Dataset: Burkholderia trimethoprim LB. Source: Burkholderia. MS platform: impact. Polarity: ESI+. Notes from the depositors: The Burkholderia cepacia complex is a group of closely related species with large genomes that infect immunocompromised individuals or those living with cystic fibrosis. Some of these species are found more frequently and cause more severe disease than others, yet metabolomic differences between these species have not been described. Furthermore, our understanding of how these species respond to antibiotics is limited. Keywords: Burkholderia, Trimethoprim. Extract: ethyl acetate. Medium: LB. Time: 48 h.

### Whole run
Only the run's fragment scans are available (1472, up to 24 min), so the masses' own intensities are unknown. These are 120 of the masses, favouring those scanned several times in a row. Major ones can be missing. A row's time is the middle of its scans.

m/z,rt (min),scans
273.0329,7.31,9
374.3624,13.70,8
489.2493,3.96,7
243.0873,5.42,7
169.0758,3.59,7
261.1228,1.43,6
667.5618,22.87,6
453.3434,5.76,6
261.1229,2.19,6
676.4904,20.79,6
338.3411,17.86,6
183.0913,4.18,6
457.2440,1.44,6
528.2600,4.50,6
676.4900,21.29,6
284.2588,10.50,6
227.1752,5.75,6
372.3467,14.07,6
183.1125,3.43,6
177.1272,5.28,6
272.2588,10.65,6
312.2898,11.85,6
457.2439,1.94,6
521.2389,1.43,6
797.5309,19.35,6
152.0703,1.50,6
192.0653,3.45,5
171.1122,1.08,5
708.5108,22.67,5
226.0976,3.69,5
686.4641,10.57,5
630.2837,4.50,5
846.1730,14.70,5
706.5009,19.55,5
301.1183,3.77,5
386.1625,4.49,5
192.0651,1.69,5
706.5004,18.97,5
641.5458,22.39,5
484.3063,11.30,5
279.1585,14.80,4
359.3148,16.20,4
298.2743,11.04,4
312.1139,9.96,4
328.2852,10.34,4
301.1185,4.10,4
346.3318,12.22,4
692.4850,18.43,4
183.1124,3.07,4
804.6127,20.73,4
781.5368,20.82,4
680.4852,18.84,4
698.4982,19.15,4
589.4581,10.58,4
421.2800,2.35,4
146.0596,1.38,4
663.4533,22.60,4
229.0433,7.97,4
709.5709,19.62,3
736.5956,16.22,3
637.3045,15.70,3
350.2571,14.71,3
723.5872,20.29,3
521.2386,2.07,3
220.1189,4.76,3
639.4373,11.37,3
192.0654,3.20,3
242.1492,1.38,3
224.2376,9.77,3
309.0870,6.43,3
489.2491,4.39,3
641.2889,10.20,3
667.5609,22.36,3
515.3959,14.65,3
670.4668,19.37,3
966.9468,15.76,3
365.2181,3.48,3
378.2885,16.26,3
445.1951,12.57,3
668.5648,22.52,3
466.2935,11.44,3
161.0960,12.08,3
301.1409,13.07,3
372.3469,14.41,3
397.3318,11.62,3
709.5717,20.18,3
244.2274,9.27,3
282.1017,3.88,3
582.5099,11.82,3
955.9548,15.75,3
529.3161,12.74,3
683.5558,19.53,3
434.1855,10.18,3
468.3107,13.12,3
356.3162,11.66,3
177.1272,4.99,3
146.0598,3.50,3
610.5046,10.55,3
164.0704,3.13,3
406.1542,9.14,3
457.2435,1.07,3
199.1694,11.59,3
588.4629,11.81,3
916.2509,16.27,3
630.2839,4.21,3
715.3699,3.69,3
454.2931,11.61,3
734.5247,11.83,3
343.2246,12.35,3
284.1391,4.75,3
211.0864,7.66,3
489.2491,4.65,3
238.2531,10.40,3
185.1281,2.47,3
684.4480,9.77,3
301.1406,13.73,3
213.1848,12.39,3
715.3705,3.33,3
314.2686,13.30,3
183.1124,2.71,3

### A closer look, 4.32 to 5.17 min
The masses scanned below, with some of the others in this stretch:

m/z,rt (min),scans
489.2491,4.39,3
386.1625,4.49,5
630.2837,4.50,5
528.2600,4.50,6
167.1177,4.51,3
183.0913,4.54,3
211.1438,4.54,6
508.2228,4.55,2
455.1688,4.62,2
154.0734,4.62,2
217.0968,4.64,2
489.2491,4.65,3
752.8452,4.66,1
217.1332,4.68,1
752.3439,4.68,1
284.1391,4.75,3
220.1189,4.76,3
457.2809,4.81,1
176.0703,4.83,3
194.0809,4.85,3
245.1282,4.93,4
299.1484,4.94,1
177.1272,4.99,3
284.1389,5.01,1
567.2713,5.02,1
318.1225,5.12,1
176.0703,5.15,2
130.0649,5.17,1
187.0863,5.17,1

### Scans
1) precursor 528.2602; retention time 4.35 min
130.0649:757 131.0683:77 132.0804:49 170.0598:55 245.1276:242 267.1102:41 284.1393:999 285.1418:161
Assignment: Ion formula C30H34N5O4+; adduct and structure open. Estimated probability 0.96. Class: Carboxylic acids and derivatives.
Peak assignments:
  130.0649 = C9H8N+
  132.0804 = C9H10N+
  170.0598 = C11H8NO+
  245.1276 = C14H17N2O2+
  267.1102 = C11H15N4O4+
  284.1393 = C16H18N3O2+

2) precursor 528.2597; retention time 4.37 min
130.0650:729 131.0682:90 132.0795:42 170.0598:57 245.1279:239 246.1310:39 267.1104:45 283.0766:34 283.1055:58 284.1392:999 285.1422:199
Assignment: Ion formula C30H34N5O4+; adduct and structure open. Estimated probability 0.96. Class: Carboxylic acids and derivatives.
Peak assignments:
  130.0650 = C9H8N+
  132.0795 = C9H10N+
  170.0598 = C11H8NO+
  245.1279 = C14H17N2O2+
  284.1392 = C16H18N3O2+

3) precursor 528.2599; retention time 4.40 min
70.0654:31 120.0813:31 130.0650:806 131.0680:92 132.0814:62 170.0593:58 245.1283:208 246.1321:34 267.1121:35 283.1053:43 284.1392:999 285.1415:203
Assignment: Ion formula C30H34N5O4+; adduct and structure open. Estimated probability 0.96. Class: Carboxylic acids and derivatives.
Peak assignments:
  130.0650 = C9H8N+
  132.0814 = C9H10N+
  170.0593 = C11H8NO+
  245.1283 = C14H17N2O2+
  284.1392 = C16H18N3O2+

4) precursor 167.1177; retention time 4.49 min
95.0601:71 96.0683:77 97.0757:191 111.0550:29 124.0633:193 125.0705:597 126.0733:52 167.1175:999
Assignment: Ion C9H15N2O+, likely [M+H]+ of C9H14N2O; structure open. Estimated probability 1.00. Class: Diazines.
Peak assignments:
  95.0601 = C5H7N2+ loss of C4H8O
  97.0757 = C5H9N2+ loss of C4H6O
  111.0550 = C5H7N2O+ loss of C4H8
  124.0633 = C6H8N2O+•
  125.0705 = C6H9N2O+ loss of C3H6
  167.1175 = precursor
Chance of each structure for C9H14N2O [M+H]+:
  3-Isobutyl-2-methoxypyrazine, COc1nccnc1CC(C)C 0.42
  5-methyl-3-(2-methylpropyl)-1H-pyrazin-2-one, Cc1c[nH]c(=O)c(CC(C)C)n1 0.08
  1-methyl-3-(2-methylpropyl)pyrazin-2-one, CC(C)Cc1nccn(C)c1=O 0.05
  Cc1cnc(CC(C)C)c(=O)[nH]1 (in silico) 0.03
  Cc1ncc(CC(C)C)nc1O (in silico) 0.03
  none of these 0.39

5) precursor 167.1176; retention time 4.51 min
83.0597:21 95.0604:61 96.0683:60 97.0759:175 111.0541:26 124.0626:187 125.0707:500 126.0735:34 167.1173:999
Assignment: Ion C9H15N2O+, likely [M+H]+ of C9H14N2O; structure open. Estimated probability 1.00. Class: Diazines.
Peak assignments:
  83.0597 = C4H7N2+ loss of C5H8O
  95.0604 = C5H7N2+ loss of C4H8O
  97.0759 = C5H9N2+ loss of C4H6O
  111.0541 = C5H7N2O+ loss of C4H8
  124.0626 = C6H8N2O+•
  125.0707 = C6H9N2O+ loss of C3H6
  167.1173 = precursor
Chance of each structure for C9H14N2O [M+H]+:
  3-Isobutyl-2-methoxypyrazine, COc1nccnc1CC(C)C 0.42
  5-methyl-3-(2-methylpropyl)-1H-pyrazin-2-one, Cc1c[nH]c(=O)c(CC(C)C)n1 0.08
  1-methyl-3-(2-methylpropyl)pyrazin-2-one, CC(C)Cc1nccn(C)c1=O 0.05
  Cc1cnc(CC(C)C)c(=O)[nH]1 (in silico) 0.03
  Cc1ncc(CC(C)C)nc1O (in silico) 0.03
  none of these 0.39

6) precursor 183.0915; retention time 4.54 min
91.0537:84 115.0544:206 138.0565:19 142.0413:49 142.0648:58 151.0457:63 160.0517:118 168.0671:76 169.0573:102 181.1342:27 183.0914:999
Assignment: Best structure, with high confidence: Harman, Cc1nccc2c1[nH]c1ccccc12 (C12H10N2, [M+H]+). Estimated probability 0.91. Class: Harmala alkaloids.
Peak assignments:
  91.0537 = C7H7+ loss of C5H4N2
  115.0544 = C9H7+ loss of C3H4N2
  142.0648 = C10H8N+ loss of C2H3N
  168.0671 = C11H8N2+•
  183.0914 = precursor
Chance of each structure for C12H10N2 [M+H]+:
  Harman, Cc1nccc2c1[nH]c1ccccc12 0.91
  none of these 0.09

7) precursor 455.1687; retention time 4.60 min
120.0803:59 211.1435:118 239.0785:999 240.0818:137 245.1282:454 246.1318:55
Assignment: Tentative composition C24H24N4NaO4+. Estimated probability 0.58.
Peak assignments:
  120.0803 = C8H10N+

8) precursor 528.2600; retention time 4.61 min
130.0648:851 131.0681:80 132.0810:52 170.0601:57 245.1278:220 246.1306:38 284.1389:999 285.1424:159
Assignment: Ion formula C30H34N5O4+; adduct and structure open. Estimated probability 0.96. Class: Carboxylic acids and derivatives.
Peak assignments:
  130.0648 = C9H8N+
  132.0810 = C9H10N+
  170.0601 = C11H8NO+
  245.1278 = C14H17N2O2+
  284.1389 = C16H18N3O2+

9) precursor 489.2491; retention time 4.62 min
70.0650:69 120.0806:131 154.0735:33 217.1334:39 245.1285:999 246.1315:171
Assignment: Ion formula C28H33N4O4+; adduct and structure open. Estimated probability 1.00. Class: Carboxylic acids and derivatives.
Peak assignments:
  70.0650 = C4H8N+
  120.0806 = C8H10N+
  245.1285 = C14H17N2O2+

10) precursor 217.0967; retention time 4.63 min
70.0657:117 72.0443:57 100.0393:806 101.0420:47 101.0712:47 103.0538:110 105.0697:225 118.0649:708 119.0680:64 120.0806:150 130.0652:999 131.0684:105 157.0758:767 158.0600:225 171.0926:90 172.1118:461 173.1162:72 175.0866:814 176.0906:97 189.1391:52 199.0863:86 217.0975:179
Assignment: Tentatively N-Acetyl-beta-oxotryptamine, CC(=O)NCC(=O)c1c[nH]c2ccccc12 (C12H12N2O2, [M+H]+). Estimated probability 0.60. Class: Indoles and derivatives.
Peak assignments:
  70.0657 = C4H8N+
  72.0443 = C3H6NO+
  100.0393 = C4H6NO2+
  101.0712 = C4H9N2O+
  103.0538 = C8H7+
  105.0697 = C8H9+
  118.0649 = C8H8N+ loss of C4H5NO2
  120.0806 = C8H10N+ loss of C4H3NO2
  130.0652 = C9H8N+ loss of C3H5NO2
  157.0758 = C10H9N2+ loss of C2H4O2
  158.0600 = C10H8NO+ loss of C2H5NO
  171.0926 = C11H11N2+ loss of CH2O2
  175.0866 = C10H11N2O+ loss of C2H2O
  199.0863 = C12H11N2O+ loss of H2O
  217.0975 = precursor
Chance of each structure for C12H12N2O2 [M+H]+:
  N-Acetyl-beta-oxotryptamine, CC(=O)NCC(=O)c1c[nH]c2ccccc12 0.60
  N-[(1S)-1-(1H-indol-3-yl)-2-oxoethyl]acetamide, CC(=O)NC(C=O)c1c[nH]c2ccccc12 0.04
  none of these 0.36

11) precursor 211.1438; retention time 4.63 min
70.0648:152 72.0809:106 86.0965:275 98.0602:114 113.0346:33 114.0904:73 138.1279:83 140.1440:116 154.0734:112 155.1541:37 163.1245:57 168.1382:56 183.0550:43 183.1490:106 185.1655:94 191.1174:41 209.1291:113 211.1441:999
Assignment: Formula C11H18N2O2, ion [M+H]+. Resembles Cyclo(proline-leucine) (CC(C)CC1NC(=O)C2CCCN2C1=O) but not peak for peak; possibly an isomer. Compound class: Organic acids and derivatives > Carboxylic acids and derivatives.
Peak assignments:
  70.0648 = C4H8N+
  86.0965 = C5H12N+
  98.0602 = C5H8NO+
  114.0904 = C6H12NO+ loss of C5H7NO
  138.1279 = C9H16N+ loss of C2H3NO2
  154.0734 = C7H10N2O2+•
  155.1541 = C9H19N2+ loss of C2O2
  183.1490 = C10H19N2O+ loss of CO
  211.1441 = precursor

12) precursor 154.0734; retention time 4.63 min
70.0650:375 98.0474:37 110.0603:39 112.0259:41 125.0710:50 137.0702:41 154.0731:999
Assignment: Mass differences fit C3H6 to 112.0259. Formula: undetermined. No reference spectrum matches.

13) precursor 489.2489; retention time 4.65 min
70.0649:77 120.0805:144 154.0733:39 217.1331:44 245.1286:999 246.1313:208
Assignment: Ion formula C28H33N4O4+; adduct and structure open. Estimated probability 1.00. Class: Carboxylic acids and derivatives.
Peak assignments:
  70.0649 = C4H8N+
  120.0805 = C8H10N+
  217.1331 = C13H17N2O+
  245.1286 = C14H17N2O2+

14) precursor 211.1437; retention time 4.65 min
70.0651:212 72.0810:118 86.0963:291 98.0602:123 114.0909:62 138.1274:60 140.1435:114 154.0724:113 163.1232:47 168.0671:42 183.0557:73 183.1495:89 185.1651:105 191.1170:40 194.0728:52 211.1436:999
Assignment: C11H18N2O2, [M+H]+: Cyclo(proline-leucine) or an isomer (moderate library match). CC(C)CC1NC(=O)C2CCCN2C1=O. Belongs to Carboxylic acids and derivatives.
Peak assignments:
  70.0651 = C4H8N+
  86.0963 = C5H12N+
  98.0602 = C5H8NO+
  114.0909 = C6H12NO+ loss of C5H7NO
  138.1274 = C9H16N+ loss of C2H3NO2
  154.0724 = C7H10N2O2+•
  183.1495 = C10H19N2O+ loss of CO
  211.1436 = precursor

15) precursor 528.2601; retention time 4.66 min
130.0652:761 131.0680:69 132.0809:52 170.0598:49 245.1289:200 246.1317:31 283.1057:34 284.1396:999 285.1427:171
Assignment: Ion formula C30H34N5O4+; adduct and structure open. Estimated probability 0.96. Class: Carboxylic acids and derivatives.
Peak assignments:
  130.0652 = C9H8N+
  132.0809 = C9H10N+
  170.0598 = C11H8NO+
  245.1289 = C14H17N2O2+
  284.1396 = C16H18N3O2+

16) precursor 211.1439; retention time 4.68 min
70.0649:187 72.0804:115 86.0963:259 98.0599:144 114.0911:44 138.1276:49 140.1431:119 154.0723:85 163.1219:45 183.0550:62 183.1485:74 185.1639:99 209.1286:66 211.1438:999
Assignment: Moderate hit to Cyclo(proline-leucine), CC(C)CC1NC(=O)C2CCCN2C1=O; C11H18N2O2 as [M+H]+. The formula is firmer than the structure. Belongs to Organic acids and derivatives / Carboxylic acids and derivatives.
Peak assignments:
  70.0649 = C4H8N+
  86.0963 = C5H12N+
  98.0599 = C5H8NO+
  114.0911 = C6H12NO+ loss of C5H7NO
  138.1276 = C9H16N+ loss of C2H3NO2
  183.1485 = C10H19N2O+ loss of CO
  211.1438 = precursor

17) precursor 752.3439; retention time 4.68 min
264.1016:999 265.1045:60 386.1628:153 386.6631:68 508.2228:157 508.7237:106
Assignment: Tentative composition C35H51N7NaO8S+. Another ion of the same compound would help confirm this. Estimated probability 0.52.

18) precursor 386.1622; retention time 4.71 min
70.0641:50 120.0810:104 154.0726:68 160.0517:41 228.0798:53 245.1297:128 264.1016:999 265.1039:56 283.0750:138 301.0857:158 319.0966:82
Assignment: Small ions: 120.0810 C8H10N+, 70.0641 C4H8N+. Formula: undetermined. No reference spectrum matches.

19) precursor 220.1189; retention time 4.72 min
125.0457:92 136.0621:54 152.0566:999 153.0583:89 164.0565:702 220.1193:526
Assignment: Ion C10H14N5O+, likely [M+H]+ of C10H13N5O; structure open. Estimated probability 0.99.
Peak assignments:
  125.0457 = C4H5N4O+ loss of C6H9N
  136.0621 = C5H6N5+ loss of C5H8O
  152.0566 = C5H6N5O+ loss of C5H8
  164.0565 = C6H6N5O+ loss of C4H8
  220.1193 = precursor
Chance of each structure for C10H13N5O [M+H]+:
  8-oxo-isopentenyladenine, CC(C)=CCNc1ncnc2[nH]c(=O)[nH]c12 0.42
  6-(3-methylbut-2-enylimino)-3,5-dihydropurin-2-one, CC(C)=CCN=C1NC(=O)NC2=NC=NC21 0.18
  none of these 0.40

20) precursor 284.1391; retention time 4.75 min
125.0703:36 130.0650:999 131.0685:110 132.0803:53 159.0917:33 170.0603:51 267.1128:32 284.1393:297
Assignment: Neutral formula C16H17N3O2 ([M+H]+); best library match cyclo(L-Trp-L-Pro), SMILES O=C1NC(Cc2c[nH]c3ccccc23)C(=O)N2CCCC12. No standard was run, so an isomer is possible. Class: Carboxylic acids and derivatives.
Peak assignments:
  125.0703 = C6H9N2O+
  130.0650 = C9H8N+ indolylmethyl (quinolinium)
  132.0803 = C9H10N+ (piece *Cc1c[nH]c2ccccc12)
  159.0917 = C10H11N2+ tryptophan immonium
  170.0603 = C11H8NO+
  284.1393 = precursor

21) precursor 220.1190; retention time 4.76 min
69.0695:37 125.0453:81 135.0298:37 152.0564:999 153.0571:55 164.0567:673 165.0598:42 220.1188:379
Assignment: Ion C10H14N5O+, likely [M+H]+ of C10H13N5O; structure open. Estimated probability 0.99.
Peak assignments:
  125.0453 = C4H5N4O+ loss of C6H9N
  152.0564 = C5H6N5O+ loss of C5H8
  164.0567 = C6H6N5O+ loss of C4H8
  220.1188 = precursor
Chance of each structure for C10H13N5O [M+H]+:
  8-oxo-isopentenyladenine, CC(C)=CCNc1ncnc2[nH]c(=O)[nH]c12 0.42
  6-(3-methylbut-2-enylimino)-3,5-dihydropurin-2-one, CC(C)=CCN=C1NC(=O)NC2=NC=NC21 0.18
  none of these 0.40

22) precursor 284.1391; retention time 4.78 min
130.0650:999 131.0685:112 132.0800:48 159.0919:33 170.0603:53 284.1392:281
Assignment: [M+H]+ of cyclo(L-Trp-L-Pro) (C16H17N3O2); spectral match. O=C1NC(Cc2c[nH]c3ccccc23)C(=O)N2CCCC12. (Carboxylic acids and derivatives).
Peak assignments:
  130.0650 = C9H8N+ indolylmethyl (quinolinium)
  132.0800 = C9H10N+ (piece *Cc1c[nH]c2ccccc12)
  159.0919 = C10H11N2+ tryptophan immonium
  170.0603 = C11H8NO+
  284.1392 = precursor

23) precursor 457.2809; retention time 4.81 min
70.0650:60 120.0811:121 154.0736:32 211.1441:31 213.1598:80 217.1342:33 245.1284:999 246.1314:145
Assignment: Small ions: 120.0811 C8H10N+, 70.0650 C4H8N+. Formula: undetermined. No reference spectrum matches.

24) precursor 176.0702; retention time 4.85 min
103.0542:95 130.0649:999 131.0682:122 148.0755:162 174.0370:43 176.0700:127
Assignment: Ion formula C10H10NO2+; adduct and structure open. Estimated probability 1.00. Class: Indoles and derivatives.
Peak assignments:
  103.0542 = C8H7+ loss of C2H3NO2
  130.0649 = C9H8N+ loss of CH2O2
  148.0755 = C9H10NO+ loss of CO
  176.0700 = precursor

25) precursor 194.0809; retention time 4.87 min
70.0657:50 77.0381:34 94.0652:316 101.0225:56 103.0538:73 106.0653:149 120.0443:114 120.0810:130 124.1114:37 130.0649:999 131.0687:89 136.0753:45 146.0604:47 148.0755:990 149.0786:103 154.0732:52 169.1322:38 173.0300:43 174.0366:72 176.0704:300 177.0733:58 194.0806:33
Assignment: Tentatively 4-(2-aminophenyl)-4-oxobutanoic acid, Nc1ccccc1C(=O)CCC(=O)O (C10H11NO3, [M+H]+). Estimated probability 0.54.
Peak assignments:
  70.0657 = C4H8N+
  94.0652 = C6H8N+
  101.0225 = C4H5O3+ loss of C6H7N
  103.0538 = C8H7+ loss of C2H5NO3
  106.0653 = C7H8N+ loss of C3H4O3
  120.0443 = C7H6NO+ loss of C3H6O2
  120.0810 = C8H10N+ loss of C2H2O3
  130.0649 = C9H8N+ loss of CH2O2 + H2O
  136.0753 = C8H10NO+ loss of C2H2O2
  146.0604 = C9H8NO+ loss of CH4O2
  148.0755 = C9H10NO+ loss of CH2O2
  176.0704 = C10H10NO2+ loss of H2O
  194.0806 = precursor
Chance of each structure for C10H11NO3 [M+H]+:
  4-(2-aminophenyl)-4-oxobutanoic acid, Nc1ccccc1C(=O)CCC(=O)O 0.54
  none of these 0.46

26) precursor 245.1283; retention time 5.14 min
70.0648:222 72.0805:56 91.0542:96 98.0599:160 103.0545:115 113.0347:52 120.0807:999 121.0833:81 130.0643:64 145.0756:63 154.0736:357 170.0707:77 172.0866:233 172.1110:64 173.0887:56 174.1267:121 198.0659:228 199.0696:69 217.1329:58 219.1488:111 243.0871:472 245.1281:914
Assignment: Tentatively cyclo(L-Phe-D-Pro), O=C1NC(Cc2ccccc2)C(=O)N2CCCC12 or a related isomer (C14H16N2O2, [M+H]+). Estimated probability 0.66.
Peak assignments:
  70.0648 = C4H8N+
  72.0805 = C4H10N+
  91.0542 = C7H7+
  98.0599 = C5H8NO+
  103.0545 = C8H7+
  113.0347 = C4H5N2O2+
  120.0807 = C8H10N+
  130.0643 = C9H8N+
  145.0756 = C9H9N2+
  154.0736 = C7H10N2O2+•
  172.1110 = C12H14N+ loss of C2H3NO2
  174.1267 = C12H16N+ loss of C2HNO2
  217.1329 = C13H17N2O+ loss of CO
  245.1281 = precursor

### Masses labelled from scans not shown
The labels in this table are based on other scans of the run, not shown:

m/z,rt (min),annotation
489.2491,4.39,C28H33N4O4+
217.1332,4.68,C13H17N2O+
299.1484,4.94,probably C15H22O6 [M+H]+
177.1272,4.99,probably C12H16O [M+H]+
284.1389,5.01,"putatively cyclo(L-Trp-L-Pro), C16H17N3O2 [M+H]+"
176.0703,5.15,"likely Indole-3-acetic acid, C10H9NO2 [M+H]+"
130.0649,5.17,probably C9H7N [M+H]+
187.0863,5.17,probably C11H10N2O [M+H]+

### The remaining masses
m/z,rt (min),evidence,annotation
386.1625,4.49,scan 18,unlabelled
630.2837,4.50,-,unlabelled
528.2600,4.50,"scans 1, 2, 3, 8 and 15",C30H34N5O4+
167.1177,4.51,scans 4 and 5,probably C9H14N2O [M+H]+
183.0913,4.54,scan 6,"Harman, C12H10N2 [M+H]+"
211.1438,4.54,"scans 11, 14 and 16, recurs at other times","tentatively Cyclo(proline-leucine) or an isomer, C11H18N2O2 [M+H]+ (perhaps background, or a peak's tail)"
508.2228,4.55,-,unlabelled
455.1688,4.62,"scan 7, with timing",probably [2M+Na]+ of the molecule that gives 217.0968 (tentatively N-Acetyl-beta-oxotryptamine)
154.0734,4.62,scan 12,unlabelled
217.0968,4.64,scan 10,"tentatively N-Acetyl-beta-oxotryptamine, C12H12N2O2 [M+H]+"
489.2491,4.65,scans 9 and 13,C28H33N4O4+
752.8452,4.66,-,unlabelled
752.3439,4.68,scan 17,tentatively C35H51N7NaO8S+
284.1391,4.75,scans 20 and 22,"putatively cyclo(L-Trp-L-Pro), C16H17N3O2 [M+H]+"
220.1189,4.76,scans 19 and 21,probably C10H13N5O [M+H]+
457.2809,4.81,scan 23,unlabelled
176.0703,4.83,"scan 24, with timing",probably [M+H-H2O]+ of the molecule that gives 194.0809 (tentatively 4-(2-aminophenyl)-4-oxobutanoic acid)
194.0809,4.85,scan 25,"tentatively 4-(2-aminophenyl)-4-oxobutanoic acid, C10H11NO3 [M+H]+"
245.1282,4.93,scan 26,"tentatively cyclo(L-Phe-D-Pro) or an isomer, C14H16N2O2 [M+H]+"
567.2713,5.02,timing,probably [2M+H]+ of the molecule that gives 284.1389 (putatively cyclo(L-Trp-L-Pro))
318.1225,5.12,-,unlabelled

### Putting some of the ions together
- At 4.64 min, 2 masses probably come from one molecule, tentatively N-Acetyl-beta-oxotryptamine (C12H12N2O2): 217.0968 [M+H]+ and 455.1688 [2M+Na]+.
- At 4.85 min, 2 masses probably come from one molecule, tentatively 4-(2-aminophenyl)-4-oxobutanoic acid (C10H11NO3): 194.0809 [M+H]+ and 176.0703 [M+H-H2O]+.
- At 5.01 min, 2 masses probably come from one molecule, putatively cyclo(L-Trp-L-Pro) (C16H17N3O2): 284.1389 [M+H]+ and 567.2713 [2M+H]+.